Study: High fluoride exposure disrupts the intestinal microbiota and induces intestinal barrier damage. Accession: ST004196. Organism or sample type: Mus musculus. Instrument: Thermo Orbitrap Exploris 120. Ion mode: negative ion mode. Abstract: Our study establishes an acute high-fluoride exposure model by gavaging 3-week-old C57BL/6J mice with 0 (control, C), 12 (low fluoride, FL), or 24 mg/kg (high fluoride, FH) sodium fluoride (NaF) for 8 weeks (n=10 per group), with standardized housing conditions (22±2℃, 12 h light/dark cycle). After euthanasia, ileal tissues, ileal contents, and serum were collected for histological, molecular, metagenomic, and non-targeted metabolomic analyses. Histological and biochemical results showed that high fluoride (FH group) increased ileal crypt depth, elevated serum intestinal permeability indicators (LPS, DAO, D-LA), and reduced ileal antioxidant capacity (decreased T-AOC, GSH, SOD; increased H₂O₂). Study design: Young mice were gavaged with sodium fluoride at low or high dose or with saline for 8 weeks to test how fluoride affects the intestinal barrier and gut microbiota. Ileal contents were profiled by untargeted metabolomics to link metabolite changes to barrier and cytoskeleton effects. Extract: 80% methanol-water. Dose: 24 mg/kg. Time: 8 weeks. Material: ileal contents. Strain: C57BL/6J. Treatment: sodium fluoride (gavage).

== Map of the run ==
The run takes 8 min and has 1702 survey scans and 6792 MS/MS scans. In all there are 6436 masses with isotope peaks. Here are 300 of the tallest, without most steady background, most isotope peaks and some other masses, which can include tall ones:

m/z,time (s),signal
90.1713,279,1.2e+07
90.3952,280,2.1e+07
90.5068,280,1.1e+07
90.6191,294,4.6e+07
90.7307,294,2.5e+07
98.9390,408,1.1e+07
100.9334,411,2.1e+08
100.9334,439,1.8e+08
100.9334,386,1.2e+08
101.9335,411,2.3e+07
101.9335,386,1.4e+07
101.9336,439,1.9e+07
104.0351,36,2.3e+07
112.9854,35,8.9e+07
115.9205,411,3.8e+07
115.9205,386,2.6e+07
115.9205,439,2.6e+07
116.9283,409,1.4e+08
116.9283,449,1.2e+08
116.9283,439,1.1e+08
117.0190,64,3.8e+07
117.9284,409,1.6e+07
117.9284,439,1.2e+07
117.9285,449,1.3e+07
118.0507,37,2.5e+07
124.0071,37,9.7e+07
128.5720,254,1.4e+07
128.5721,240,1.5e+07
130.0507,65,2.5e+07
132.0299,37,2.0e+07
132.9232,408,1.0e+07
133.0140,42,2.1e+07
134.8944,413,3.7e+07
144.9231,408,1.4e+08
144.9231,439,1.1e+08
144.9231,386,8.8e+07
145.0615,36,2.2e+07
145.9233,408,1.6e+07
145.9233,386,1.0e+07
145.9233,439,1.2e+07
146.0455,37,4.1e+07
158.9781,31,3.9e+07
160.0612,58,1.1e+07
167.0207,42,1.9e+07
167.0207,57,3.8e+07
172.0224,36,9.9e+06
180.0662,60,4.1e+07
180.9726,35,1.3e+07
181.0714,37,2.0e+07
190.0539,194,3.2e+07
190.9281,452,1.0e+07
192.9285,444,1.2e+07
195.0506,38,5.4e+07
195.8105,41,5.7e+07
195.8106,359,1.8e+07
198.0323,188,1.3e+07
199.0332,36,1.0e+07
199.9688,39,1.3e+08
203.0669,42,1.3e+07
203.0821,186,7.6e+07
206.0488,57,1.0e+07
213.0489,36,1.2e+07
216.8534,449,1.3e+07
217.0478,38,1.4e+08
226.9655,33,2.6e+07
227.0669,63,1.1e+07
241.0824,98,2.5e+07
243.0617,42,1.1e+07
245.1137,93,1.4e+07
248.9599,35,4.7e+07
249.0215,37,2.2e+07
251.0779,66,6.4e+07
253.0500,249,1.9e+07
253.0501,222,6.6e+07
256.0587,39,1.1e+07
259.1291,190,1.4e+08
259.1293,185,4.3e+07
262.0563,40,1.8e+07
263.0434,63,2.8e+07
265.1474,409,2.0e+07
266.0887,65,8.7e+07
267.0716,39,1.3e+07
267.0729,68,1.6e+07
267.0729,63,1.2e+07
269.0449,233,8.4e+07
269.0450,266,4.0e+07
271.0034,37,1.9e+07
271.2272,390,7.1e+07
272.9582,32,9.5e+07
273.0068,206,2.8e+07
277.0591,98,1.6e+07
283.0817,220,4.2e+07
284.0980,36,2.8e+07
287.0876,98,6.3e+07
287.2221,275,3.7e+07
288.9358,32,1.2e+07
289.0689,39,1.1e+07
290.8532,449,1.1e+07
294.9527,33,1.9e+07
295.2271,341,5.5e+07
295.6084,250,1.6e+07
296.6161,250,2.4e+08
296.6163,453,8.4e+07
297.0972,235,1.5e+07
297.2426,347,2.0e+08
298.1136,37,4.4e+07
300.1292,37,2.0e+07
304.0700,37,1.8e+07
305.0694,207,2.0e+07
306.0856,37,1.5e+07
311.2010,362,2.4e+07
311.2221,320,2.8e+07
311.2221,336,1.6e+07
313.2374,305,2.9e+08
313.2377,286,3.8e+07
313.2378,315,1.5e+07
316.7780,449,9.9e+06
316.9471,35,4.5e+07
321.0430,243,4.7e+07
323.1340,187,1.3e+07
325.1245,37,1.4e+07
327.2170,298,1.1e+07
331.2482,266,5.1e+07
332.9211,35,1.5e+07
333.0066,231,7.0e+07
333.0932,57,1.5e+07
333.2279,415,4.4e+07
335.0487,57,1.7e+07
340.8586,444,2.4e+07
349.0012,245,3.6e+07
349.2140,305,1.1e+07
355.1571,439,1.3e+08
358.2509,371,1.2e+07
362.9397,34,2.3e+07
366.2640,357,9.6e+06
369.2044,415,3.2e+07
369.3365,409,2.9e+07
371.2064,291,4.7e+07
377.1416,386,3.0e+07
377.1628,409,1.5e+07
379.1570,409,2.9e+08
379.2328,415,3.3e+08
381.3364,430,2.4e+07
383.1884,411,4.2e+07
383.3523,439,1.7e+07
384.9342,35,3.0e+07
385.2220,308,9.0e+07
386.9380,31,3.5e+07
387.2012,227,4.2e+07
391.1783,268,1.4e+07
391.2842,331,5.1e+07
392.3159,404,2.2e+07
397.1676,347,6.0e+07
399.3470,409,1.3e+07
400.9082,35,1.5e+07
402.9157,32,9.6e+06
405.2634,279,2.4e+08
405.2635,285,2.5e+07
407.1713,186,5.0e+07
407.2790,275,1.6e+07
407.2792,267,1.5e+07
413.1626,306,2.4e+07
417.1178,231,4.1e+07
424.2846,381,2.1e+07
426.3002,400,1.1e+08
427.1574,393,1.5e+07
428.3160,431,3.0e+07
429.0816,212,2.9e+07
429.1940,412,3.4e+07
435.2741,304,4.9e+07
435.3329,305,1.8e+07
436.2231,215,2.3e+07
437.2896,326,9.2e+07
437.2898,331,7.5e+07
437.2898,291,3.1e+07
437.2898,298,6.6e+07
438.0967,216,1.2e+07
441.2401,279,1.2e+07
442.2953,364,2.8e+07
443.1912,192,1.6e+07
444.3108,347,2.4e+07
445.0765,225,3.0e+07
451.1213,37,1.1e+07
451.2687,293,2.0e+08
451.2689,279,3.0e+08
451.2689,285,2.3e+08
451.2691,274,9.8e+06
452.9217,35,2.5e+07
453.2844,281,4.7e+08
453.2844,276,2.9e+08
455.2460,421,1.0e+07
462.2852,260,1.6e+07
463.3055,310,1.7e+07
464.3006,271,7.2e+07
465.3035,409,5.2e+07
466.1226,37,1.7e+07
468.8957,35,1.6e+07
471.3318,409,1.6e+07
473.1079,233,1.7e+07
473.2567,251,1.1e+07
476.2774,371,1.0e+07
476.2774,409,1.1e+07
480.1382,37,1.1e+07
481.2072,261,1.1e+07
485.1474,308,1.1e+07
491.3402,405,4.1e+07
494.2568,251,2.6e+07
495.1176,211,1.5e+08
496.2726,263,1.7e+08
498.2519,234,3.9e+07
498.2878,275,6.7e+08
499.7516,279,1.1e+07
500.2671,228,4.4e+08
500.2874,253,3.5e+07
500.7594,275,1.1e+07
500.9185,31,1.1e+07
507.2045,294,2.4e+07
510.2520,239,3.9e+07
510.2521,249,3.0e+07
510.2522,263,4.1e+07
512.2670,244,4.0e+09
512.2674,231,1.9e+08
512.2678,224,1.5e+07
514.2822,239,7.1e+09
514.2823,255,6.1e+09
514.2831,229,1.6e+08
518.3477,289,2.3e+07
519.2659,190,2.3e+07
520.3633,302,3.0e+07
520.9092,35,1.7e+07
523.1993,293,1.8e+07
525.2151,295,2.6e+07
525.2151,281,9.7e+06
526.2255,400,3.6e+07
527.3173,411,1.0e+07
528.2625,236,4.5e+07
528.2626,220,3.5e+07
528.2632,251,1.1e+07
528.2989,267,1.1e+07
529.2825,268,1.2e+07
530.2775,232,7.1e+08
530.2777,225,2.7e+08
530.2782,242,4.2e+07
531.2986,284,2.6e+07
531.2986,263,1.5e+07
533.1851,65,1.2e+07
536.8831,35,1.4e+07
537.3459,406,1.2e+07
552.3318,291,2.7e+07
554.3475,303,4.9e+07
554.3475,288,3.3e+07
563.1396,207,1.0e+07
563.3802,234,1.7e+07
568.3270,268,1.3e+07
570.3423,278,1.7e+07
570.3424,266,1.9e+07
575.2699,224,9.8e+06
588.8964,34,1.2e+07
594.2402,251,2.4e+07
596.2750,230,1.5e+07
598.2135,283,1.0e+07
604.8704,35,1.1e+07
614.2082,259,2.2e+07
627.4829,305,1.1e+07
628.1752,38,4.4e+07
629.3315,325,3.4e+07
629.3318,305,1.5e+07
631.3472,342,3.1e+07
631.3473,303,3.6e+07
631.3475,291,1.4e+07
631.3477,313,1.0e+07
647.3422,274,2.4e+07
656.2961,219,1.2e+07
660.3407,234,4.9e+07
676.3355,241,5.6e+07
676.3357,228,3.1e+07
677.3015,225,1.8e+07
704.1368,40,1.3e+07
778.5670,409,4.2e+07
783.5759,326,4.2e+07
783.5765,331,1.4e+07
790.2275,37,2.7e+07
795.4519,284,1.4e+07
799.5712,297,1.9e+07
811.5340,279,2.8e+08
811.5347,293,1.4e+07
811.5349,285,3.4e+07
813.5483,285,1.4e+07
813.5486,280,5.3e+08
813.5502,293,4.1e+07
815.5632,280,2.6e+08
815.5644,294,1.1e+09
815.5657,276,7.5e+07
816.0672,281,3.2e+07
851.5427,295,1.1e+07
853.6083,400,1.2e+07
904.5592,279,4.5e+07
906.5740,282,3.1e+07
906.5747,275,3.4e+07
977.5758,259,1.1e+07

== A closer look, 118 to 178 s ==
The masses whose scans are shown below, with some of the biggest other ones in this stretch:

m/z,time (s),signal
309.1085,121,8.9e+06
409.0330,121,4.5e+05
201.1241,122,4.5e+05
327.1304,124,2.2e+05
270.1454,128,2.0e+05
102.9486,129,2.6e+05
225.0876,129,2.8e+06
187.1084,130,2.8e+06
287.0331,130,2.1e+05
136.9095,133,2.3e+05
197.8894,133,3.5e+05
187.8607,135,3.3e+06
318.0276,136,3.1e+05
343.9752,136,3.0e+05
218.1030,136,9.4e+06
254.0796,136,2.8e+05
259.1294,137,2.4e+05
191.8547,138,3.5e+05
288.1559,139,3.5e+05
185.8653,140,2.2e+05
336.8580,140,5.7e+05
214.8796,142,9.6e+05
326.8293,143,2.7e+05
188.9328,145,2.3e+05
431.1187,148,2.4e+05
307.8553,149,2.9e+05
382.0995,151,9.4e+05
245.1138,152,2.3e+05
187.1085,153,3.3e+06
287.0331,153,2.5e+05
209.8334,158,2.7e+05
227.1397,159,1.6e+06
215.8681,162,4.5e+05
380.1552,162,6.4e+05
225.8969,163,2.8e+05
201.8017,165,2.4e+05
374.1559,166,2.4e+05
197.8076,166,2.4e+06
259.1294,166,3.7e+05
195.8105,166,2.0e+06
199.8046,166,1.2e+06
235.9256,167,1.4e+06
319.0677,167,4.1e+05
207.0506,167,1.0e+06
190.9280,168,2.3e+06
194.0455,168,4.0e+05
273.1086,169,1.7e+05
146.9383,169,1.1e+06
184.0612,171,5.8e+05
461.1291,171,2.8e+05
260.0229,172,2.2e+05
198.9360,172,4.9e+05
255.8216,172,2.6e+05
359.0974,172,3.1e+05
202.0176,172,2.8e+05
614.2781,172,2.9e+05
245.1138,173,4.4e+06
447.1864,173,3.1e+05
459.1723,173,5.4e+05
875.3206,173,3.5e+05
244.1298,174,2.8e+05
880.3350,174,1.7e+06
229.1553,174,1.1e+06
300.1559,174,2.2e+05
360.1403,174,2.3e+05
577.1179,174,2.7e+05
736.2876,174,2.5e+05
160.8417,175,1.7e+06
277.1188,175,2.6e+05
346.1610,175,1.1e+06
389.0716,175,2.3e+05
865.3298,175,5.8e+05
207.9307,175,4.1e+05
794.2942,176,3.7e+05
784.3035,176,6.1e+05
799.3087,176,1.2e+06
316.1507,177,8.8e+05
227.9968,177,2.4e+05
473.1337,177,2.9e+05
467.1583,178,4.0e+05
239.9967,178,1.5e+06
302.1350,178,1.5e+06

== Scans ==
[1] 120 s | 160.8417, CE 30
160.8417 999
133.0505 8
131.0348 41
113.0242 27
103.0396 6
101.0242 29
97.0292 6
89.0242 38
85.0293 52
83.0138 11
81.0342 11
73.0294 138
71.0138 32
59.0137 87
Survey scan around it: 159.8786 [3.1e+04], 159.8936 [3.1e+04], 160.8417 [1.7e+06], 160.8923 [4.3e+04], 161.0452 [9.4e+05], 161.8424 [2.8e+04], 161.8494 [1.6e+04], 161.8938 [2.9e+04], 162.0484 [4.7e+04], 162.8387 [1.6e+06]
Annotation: No confident formula. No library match.

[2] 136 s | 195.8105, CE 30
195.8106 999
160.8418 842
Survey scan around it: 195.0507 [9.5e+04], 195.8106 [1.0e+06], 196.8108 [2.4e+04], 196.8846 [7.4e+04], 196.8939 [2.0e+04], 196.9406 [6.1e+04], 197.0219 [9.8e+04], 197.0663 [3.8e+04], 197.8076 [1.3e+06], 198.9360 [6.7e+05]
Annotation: Likely inorganic or metal-containing ion. A better scan would help confirm this.

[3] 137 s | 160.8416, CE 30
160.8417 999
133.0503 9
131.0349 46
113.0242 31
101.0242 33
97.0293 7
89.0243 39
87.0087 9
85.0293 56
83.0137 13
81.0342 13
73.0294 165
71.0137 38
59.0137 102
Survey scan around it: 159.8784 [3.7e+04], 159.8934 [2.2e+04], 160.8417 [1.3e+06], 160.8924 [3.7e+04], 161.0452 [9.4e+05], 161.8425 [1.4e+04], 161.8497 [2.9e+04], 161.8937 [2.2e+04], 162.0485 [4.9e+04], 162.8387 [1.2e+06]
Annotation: No confident formula. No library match.

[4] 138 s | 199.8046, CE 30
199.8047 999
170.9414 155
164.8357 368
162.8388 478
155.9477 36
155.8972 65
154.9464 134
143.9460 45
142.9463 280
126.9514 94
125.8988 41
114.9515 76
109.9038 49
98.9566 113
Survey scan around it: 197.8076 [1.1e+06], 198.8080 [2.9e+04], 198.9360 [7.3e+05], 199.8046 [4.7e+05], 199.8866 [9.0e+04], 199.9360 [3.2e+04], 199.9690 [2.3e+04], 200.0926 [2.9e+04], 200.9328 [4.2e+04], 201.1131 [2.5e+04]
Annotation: Likely inorganic or metal-containing ion.

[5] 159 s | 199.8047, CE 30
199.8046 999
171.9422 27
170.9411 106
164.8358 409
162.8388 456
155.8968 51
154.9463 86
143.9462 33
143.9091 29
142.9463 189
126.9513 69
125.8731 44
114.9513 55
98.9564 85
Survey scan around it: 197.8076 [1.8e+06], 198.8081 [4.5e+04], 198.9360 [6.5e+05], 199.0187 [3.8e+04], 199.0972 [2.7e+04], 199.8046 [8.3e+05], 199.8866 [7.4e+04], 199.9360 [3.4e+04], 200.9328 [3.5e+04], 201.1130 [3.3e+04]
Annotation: Likely inorganic or metal-containing ion.

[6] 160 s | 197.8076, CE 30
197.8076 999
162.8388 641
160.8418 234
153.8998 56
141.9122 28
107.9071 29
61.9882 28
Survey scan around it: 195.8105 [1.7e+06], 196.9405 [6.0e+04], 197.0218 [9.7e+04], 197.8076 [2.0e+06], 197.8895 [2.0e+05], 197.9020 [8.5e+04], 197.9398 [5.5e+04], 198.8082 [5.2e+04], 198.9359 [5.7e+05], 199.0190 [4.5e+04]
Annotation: Likely inorganic or metal-containing ion. A better scan would help confirm this.

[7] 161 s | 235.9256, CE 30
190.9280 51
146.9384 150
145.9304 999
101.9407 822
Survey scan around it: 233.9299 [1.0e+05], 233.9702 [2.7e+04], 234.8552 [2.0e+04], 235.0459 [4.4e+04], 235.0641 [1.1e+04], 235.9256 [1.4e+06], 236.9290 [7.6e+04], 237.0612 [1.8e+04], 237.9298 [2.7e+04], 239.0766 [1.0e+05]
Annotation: Likely inorganic or metal-containing ion.

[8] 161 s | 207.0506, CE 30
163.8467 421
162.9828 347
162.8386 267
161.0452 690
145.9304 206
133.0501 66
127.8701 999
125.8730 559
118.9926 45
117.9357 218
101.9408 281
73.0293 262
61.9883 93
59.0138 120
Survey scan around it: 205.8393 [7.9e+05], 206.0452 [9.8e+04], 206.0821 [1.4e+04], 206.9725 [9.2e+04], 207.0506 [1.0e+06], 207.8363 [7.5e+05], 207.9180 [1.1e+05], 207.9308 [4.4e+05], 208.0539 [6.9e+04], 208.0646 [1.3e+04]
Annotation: The ion is C7H11O7-. Much of the strong signal is not assigned to this ion.

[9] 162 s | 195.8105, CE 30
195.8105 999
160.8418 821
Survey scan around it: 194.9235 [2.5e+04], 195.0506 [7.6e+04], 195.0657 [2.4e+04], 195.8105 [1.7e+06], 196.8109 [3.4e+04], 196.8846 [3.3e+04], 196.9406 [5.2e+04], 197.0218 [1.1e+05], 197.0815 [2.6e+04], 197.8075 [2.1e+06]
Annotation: Likely inorganic or metal-containing ion.

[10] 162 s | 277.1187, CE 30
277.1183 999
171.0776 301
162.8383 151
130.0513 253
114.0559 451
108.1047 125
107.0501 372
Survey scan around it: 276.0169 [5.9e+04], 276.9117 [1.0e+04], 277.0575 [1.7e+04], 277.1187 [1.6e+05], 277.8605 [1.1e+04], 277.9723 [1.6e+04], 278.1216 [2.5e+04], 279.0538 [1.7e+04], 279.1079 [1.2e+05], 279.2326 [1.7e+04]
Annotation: [M-H]- of C14H18N2O4; probably tyrosyl-proline, NC(Cc1ccc(O)cc1)C(=O)N1CCCC1C(=O)O or a near isomer. Likely class: Carboxylic acids and derivatives.
Peak formulas, by exact mass: m/z 107.0501 C7H7O- (loss of C7H10N2O3); m/z 114.0559 C5H8NO2- (loss of C9H9NO2); m/z 130.0513 C5H8NO3- (loss of C9H9NO); m/z 171.0776 C7H11N2O3- (loss of C7H6O); m/z 277.1183 C14H17N2O4- (precursor)

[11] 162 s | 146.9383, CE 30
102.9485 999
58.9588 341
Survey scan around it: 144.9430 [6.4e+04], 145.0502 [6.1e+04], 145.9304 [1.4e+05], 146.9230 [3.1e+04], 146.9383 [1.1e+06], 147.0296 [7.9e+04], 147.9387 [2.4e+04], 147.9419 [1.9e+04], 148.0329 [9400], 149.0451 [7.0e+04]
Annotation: Likely iron adduct ion: FeC2H3O4-.

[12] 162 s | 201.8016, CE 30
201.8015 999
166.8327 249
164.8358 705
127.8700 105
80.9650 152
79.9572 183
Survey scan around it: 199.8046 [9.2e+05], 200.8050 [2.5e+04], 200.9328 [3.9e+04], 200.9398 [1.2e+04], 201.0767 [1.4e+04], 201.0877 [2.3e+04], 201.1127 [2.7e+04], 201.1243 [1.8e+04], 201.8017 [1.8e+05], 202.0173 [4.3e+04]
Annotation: Likely inorganic or metal-containing ion.

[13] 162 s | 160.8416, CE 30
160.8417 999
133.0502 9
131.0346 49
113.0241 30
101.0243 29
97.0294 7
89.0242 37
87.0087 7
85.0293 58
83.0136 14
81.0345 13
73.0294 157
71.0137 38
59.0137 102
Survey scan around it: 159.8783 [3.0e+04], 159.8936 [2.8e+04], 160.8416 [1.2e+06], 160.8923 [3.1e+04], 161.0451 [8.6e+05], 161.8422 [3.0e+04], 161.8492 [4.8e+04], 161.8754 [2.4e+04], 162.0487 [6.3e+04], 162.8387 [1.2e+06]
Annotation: No confident formula. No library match.

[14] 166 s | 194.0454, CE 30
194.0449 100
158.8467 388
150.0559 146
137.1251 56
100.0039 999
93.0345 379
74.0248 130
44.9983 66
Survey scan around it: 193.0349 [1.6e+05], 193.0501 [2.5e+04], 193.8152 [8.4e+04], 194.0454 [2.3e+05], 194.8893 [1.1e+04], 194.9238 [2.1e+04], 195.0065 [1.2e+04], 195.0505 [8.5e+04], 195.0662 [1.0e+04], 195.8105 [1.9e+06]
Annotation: Neutral losses: CO2 to 150.0559. No confident formula. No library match.

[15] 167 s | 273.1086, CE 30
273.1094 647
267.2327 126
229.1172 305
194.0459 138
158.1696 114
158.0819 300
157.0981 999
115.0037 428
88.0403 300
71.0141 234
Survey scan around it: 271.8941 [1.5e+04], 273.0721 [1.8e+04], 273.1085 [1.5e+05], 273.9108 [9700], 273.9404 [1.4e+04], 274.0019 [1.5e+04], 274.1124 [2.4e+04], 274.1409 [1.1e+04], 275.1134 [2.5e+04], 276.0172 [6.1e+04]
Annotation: The ion is C11H17N2O6-.
Peak formulas, by exact mass: m/z 71.0141 C3H3O2-; m/z 88.0403 C3H6NO2- (loss of C8H11NO4); m/z 115.0037 C4H3O4- (loss of C7H14N2O2); m/z 157.0981 C7H13N2O2- (loss of C4H4O4); m/z 158.0819 C7H12NO3- (loss of C4H5NO3); m/z 194.0459 C9H8NO4-; m/z 273.1094 C11H17N2O6- (precursor)

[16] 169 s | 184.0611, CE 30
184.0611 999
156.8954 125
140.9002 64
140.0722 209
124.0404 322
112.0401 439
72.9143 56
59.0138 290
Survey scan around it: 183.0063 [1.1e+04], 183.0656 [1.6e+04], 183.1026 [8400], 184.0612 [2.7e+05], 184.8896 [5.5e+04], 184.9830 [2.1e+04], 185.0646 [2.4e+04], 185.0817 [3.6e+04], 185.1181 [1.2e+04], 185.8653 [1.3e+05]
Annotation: The ion is C8H10NO4-.
Peak formulas, by exact mass: m/z 59.0138 C2H3O2- (loss of C6H7NO2); m/z 112.0401 C5H6NO2- (loss of C3H4O2); m/z 124.0404 C6H6NO2- (loss of C2H4O2); m/z 140.0722 C7H10NO2- (loss of CO2); m/z 184.0611 C8H10NO4- (precursor)

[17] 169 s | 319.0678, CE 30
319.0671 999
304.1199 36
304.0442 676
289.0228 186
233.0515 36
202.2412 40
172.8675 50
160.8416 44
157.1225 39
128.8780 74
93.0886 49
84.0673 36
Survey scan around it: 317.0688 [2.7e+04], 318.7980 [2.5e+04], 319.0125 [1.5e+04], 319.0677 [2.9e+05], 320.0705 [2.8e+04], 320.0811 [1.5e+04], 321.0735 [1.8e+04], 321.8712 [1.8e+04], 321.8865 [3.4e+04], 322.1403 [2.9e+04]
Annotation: Candidate ion formulas, none certain: C13H11N4O6-, score 0.13. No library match.

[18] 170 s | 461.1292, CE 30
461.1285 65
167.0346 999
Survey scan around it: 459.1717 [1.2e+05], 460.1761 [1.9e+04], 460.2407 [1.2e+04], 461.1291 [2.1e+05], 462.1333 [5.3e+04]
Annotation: C19H25O13-; most likely C19H26O13 as [M-H]-. No structure assigned.
Peak formulas, by exact mass: m/z 167.0346 C8H7O4-; m/z 461.1285 C19H25O13- (precursor)
Ranked candidates for C19H26O13 [M-H]-: COc1cc(C(=O)OC2OC(CO)C(O)C(O)C2OC2OCC(O)(CO)C2O)ccc1O 0.18; COc1cc(C(=O)OC2OC(COC3OCC(O)(CO)C3O)C(O)C(O)C2O)ccc1O 0.04; COc1cc(C(=O)OCC2(O)COC(OCC3OC(O)C(O)C(O)C3O)C2O)ccc1O 0.04; not listed 0.74

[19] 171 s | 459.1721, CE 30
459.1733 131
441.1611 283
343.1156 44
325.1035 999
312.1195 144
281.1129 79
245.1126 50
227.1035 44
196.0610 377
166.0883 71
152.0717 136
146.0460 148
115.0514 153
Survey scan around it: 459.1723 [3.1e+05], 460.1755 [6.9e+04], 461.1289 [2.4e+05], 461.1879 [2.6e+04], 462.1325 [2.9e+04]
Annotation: C18H27N4O10-; most likely C18H28N4O10 as [M-H]-. No structure assigned. Likely class: Polypeptides.
Peak formulas, by exact mass: m/z 115.0514 C4H7N2O2-; m/z 146.0460 C5H8NO4-; m/z 152.0717 C8H10NO2-; m/z 196.0610 C9H10NO4-; m/z 227.1035 C10H15N2O4-; m/z 281.1129 C13H17N2O5- (loss of C5H10N2O5); m/z 312.1195 C13H18N3O6- (loss of C5H9NO4); m/z 325.1035 C14H17N2O7- (loss of C4H10N2O3); m/z 441.1611 C18H25N4O9- (loss of H2O); m/z 459.1733 C18H27N4O10- (precursor)
Ranked candidates for C18H28N4O10 [M-H]-: CC(=O)NCC(=O)NC(CC(=O)O)C(=O)NC(C(=O)NC(CCC(=O)O)C(=O)O)C(C)C 0.44; not listed 0.56

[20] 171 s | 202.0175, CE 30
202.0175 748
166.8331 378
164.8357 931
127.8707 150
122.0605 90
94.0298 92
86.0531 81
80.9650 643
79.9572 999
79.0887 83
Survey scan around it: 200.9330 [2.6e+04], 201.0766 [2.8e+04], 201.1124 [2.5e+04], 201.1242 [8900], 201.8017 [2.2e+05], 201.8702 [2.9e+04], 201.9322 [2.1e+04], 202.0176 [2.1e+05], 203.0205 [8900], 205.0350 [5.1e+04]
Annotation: C7H8NO4S-; most likely C7H9NO4S as [M-H]-. No structure assigned.
Peak formulas, by exact mass: m/z 80.9650 HO3S- (loss of C7H7NO); m/z 94.0298 C5H4NO- (loss of C2H4O3S); m/z 122.0605 C7H8NO- (loss of SO3); m/z 202.0175 C7H8NO4S- (precursor)

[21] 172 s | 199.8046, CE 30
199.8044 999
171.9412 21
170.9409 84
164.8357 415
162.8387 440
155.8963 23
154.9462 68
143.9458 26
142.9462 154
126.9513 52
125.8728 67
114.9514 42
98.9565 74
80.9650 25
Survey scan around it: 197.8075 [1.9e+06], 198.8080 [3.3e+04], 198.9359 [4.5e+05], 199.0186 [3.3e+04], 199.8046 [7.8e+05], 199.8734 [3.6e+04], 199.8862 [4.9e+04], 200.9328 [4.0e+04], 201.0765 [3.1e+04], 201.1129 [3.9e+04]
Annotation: Likely inorganic or metal-containing ion.

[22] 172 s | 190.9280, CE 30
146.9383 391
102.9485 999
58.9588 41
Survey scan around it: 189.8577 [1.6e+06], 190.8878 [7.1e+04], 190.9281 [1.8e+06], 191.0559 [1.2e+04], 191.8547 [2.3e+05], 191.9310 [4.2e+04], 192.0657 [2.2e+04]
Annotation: Likely inorganic or metal-containing ion.

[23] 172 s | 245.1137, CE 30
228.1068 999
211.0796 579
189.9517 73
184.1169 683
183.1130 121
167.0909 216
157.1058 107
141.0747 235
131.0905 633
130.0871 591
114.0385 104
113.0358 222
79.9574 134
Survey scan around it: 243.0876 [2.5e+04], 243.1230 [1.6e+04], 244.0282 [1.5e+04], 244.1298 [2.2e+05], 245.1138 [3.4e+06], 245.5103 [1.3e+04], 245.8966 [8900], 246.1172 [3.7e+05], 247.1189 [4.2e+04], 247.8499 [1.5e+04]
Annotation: The ion is C10H17N2O5-. A better scan would help confirm this. Much of the strong signal is not assigned to this ion.

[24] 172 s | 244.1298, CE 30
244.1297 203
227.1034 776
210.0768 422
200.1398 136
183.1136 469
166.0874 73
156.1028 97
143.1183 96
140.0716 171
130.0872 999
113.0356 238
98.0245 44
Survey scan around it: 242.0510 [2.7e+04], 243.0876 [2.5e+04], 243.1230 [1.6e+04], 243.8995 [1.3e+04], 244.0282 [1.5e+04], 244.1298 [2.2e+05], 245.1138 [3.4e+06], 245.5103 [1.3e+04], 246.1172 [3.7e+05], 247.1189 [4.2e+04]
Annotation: C10H18N3O4-; most likely C10H19N3O4 as [M-H]-. No structure assigned. Likely class: Carboxylic acids and derivatives.
Peak formulas, by exact mass: m/z 98.0245 C4H4NO2- (loss of C6H14N2O2); m/z 113.0356 C4H5N2O2- (loss of C6H13NO2); m/z 130.0872 C6H12NO2- (loss of C4H6N2O2); m/z 140.0716 C7H10NO2- (loss of C3H8N2O2); m/z 143.1183 C7H15N2O- (loss of C3H3NO3); m/z 156.1028 C8H14NO2- (loss of C2H4N2O2); m/z 166.0874 C9H12NO2- (loss of CH6N2O2); m/z 183.1136 C9H15N2O2- (loss of CH3NO2); m/z 200.1398 C9H18N3O2- (loss of CO2); m/z 227.1034 C10H15N2O4- (loss of NH3); m/z 244.1297 C10H18N3O4- (precursor)

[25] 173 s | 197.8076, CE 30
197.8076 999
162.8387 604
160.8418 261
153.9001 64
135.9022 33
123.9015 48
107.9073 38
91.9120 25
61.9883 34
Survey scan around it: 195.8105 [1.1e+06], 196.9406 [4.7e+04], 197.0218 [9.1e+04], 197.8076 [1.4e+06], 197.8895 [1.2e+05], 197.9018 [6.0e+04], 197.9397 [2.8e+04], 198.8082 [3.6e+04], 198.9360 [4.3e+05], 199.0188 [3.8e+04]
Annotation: Likely inorganic or metal-containing ion. A better scan would help confirm this.

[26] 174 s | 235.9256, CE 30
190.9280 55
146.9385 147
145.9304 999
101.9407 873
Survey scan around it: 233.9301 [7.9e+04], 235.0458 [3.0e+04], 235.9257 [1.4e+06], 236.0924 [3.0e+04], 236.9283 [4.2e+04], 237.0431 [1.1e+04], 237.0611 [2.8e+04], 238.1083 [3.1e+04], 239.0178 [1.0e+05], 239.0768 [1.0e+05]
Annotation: Likely inorganic or metal-containing ion.

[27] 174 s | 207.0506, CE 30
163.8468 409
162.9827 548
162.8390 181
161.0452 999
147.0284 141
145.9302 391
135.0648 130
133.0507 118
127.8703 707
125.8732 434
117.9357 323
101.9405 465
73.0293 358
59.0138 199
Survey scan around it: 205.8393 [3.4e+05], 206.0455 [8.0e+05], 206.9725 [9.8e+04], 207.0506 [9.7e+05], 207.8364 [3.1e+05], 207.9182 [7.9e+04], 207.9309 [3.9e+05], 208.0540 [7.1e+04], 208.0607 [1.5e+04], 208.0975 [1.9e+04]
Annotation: The ion is C7H11O7-. Much of the strong signal is not assigned to this ion.

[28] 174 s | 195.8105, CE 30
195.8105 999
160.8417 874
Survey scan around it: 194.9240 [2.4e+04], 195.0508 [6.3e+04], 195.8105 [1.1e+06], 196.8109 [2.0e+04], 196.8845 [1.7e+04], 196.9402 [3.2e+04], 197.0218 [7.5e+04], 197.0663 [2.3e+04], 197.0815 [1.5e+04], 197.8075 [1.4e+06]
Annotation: Likely inorganic or metal-containing ion.

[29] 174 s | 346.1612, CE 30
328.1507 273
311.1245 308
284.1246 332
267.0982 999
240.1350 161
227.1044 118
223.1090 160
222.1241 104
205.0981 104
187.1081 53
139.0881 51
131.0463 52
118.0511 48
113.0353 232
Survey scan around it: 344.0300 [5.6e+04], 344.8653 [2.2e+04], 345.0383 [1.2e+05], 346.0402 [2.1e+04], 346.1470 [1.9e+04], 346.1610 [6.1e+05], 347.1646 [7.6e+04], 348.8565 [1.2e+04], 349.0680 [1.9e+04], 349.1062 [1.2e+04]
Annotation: The ion is C14H24N3O7-. Likely class: Polypeptides.
Peak formulas, by exact mass: m/z 113.0353 C4H5N2O2-; m/z 118.0511 C4H8NO3-; m/z 131.0463 C4H7N2O3-; m/z 139.0881 C7H11N2O-; m/z 187.1081 C8H15N2O3- (loss of C6H9NO4); m/z 205.0981 C11H13N2O2-; m/z 222.1241 C11H16N3O2- (loss of C3H8O5); m/z 223.1090 C11H15N2O3- (loss of C3H9NO4); m/z 240.1350 C11H18N3O3- (loss of C3H6O4); m/z 267.0982 C12H15N2O5-; m/z 284.1246 C12H18N3O5- (loss of C2H6O2); m/z 311.1245 C14H19N2O6- (loss of H2O + NH3); m/z 328.1507 C14H22N3O6- (loss of H2O)

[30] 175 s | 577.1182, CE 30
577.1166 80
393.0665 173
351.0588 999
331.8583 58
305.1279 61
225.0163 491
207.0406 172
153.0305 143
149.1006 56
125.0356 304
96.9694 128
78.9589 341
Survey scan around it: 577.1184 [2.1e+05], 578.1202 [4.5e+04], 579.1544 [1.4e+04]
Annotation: No confident formula. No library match.

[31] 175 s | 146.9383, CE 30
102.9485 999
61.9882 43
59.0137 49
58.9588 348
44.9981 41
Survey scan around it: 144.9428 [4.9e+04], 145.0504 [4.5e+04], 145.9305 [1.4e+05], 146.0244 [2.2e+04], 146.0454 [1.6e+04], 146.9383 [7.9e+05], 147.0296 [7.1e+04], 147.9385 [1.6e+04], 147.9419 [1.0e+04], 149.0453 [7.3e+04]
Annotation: Likely iron adduct ion: FeC2H3O4-.

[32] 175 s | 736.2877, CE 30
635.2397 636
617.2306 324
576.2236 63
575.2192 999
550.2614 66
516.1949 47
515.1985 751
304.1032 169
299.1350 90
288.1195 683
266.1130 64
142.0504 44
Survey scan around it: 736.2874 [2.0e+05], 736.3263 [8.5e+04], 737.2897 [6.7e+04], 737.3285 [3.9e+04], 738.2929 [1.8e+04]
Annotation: No confident formula. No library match.

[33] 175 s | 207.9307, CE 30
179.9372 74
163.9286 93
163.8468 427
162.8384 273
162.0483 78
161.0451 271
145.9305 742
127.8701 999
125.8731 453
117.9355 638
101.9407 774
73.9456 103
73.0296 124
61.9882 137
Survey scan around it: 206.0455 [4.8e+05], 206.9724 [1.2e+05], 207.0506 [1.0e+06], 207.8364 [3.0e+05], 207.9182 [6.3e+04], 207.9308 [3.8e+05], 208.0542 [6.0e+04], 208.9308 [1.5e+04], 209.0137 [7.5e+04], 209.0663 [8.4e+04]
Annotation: Likely inorganic or metal-containing ion. The spectrum may be mixed.

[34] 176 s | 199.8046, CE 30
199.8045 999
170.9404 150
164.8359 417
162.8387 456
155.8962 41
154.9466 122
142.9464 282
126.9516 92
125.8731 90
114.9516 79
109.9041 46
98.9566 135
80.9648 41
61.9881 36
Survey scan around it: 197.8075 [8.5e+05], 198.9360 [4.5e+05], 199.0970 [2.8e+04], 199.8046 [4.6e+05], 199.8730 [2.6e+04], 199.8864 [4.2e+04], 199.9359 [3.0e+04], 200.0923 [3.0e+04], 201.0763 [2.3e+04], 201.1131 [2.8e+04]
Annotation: Likely inorganic or metal-containing ion.

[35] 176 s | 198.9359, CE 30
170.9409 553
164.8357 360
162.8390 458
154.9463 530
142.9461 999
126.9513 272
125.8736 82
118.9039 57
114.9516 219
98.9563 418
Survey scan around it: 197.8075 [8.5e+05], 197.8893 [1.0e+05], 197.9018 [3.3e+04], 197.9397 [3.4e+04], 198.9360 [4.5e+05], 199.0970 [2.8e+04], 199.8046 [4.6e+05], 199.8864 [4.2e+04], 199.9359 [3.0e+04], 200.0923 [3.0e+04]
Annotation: Likely inorganic or metal-containing ion.

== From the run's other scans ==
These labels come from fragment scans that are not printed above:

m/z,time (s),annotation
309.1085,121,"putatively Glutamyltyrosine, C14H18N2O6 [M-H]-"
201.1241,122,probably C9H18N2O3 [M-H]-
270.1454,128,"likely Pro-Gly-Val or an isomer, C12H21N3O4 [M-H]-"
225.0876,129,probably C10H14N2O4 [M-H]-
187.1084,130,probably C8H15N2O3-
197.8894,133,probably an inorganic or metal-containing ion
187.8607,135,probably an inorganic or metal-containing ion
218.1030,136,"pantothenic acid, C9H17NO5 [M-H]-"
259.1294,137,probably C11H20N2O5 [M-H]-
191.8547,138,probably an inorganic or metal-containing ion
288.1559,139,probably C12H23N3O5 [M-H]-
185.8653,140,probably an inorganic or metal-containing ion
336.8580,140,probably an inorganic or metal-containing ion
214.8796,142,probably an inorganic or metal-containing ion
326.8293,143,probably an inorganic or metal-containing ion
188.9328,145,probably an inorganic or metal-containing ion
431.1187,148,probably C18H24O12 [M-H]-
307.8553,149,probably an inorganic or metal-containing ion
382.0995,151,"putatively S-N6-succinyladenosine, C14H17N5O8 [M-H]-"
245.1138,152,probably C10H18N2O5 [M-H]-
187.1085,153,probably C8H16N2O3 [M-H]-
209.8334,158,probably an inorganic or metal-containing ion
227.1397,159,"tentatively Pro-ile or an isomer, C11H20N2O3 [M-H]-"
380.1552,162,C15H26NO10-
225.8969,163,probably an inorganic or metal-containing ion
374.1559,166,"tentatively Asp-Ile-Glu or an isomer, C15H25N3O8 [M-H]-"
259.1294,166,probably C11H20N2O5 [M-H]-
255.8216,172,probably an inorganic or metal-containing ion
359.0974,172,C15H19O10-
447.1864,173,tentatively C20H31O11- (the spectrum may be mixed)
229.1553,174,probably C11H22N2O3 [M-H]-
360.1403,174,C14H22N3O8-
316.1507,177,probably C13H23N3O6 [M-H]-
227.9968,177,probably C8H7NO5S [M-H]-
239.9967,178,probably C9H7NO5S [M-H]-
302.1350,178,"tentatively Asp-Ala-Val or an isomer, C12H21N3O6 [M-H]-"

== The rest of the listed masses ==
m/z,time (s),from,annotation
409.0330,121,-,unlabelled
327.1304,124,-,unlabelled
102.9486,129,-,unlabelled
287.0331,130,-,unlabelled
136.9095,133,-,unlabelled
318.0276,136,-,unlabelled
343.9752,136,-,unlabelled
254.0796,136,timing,probably [M+Cl]- of the molecule that gives 218.1030 (pantothenic acid)
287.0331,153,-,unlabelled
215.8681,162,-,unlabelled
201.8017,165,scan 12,probably an inorganic or metal-containing ion
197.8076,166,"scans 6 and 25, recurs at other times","probably an inorganic or metal-containing ion (perhaps background, or a peak's tail)"
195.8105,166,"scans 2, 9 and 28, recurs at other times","probably an inorganic or metal-containing ion (perhaps background, or a peak's tail)"
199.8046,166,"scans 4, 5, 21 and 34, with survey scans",probably an isotope peak of 197.8076
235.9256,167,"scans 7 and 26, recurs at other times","probably an inorganic or metal-containing ion (perhaps background, or a peak's tail)"
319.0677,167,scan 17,unlabelled
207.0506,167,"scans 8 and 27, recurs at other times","probably C7H11O7- (the spectrum may be mixed) (perhaps background, or a peak's tail)"
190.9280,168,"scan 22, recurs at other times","probably an inorganic or metal-containing ion (perhaps background, or a peak's tail)"
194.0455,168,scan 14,unlabelled
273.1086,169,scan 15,C11H17N2O6-
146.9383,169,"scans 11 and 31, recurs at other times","probably an iron adduct ion (perhaps background, or a peak's tail)"
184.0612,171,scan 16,C8H10NO4-
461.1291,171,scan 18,probably C19H26O13 [M-H]-
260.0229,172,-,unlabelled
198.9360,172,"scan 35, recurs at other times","probably an inorganic or metal-containing ion (perhaps background, or a peak's tail)"
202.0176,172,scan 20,probably C7H9NO4S [M-H]-
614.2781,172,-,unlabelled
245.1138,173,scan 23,probably C10H17N2O5- (the spectrum may be mixed)
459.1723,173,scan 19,probably C18H28N4O10 [M-H]-
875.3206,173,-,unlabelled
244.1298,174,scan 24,probably C10H19N3O4 [M-H]-
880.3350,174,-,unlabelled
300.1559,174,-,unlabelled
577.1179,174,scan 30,unlabelled
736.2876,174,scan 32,unlabelled
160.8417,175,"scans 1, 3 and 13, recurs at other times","unlabelled (perhaps background, or a peak's tail)"
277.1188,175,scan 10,"likely tyrosyl-proline or an isomer, C14H18N2O4 [M-H]-"
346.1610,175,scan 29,C14H24N3O7-
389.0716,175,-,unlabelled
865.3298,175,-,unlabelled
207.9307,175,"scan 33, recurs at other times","probably an inorganic or metal-containing ion (perhaps background, or a peak's tail)"
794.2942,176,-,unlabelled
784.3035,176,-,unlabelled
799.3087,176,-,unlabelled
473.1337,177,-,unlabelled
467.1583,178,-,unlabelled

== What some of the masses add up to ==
- At 136 s, 2 masses probably come from one molecule, pantothenic acid (C9H17NO5): 218.1030 [M-H]- and 254.0796 [M+Cl]-.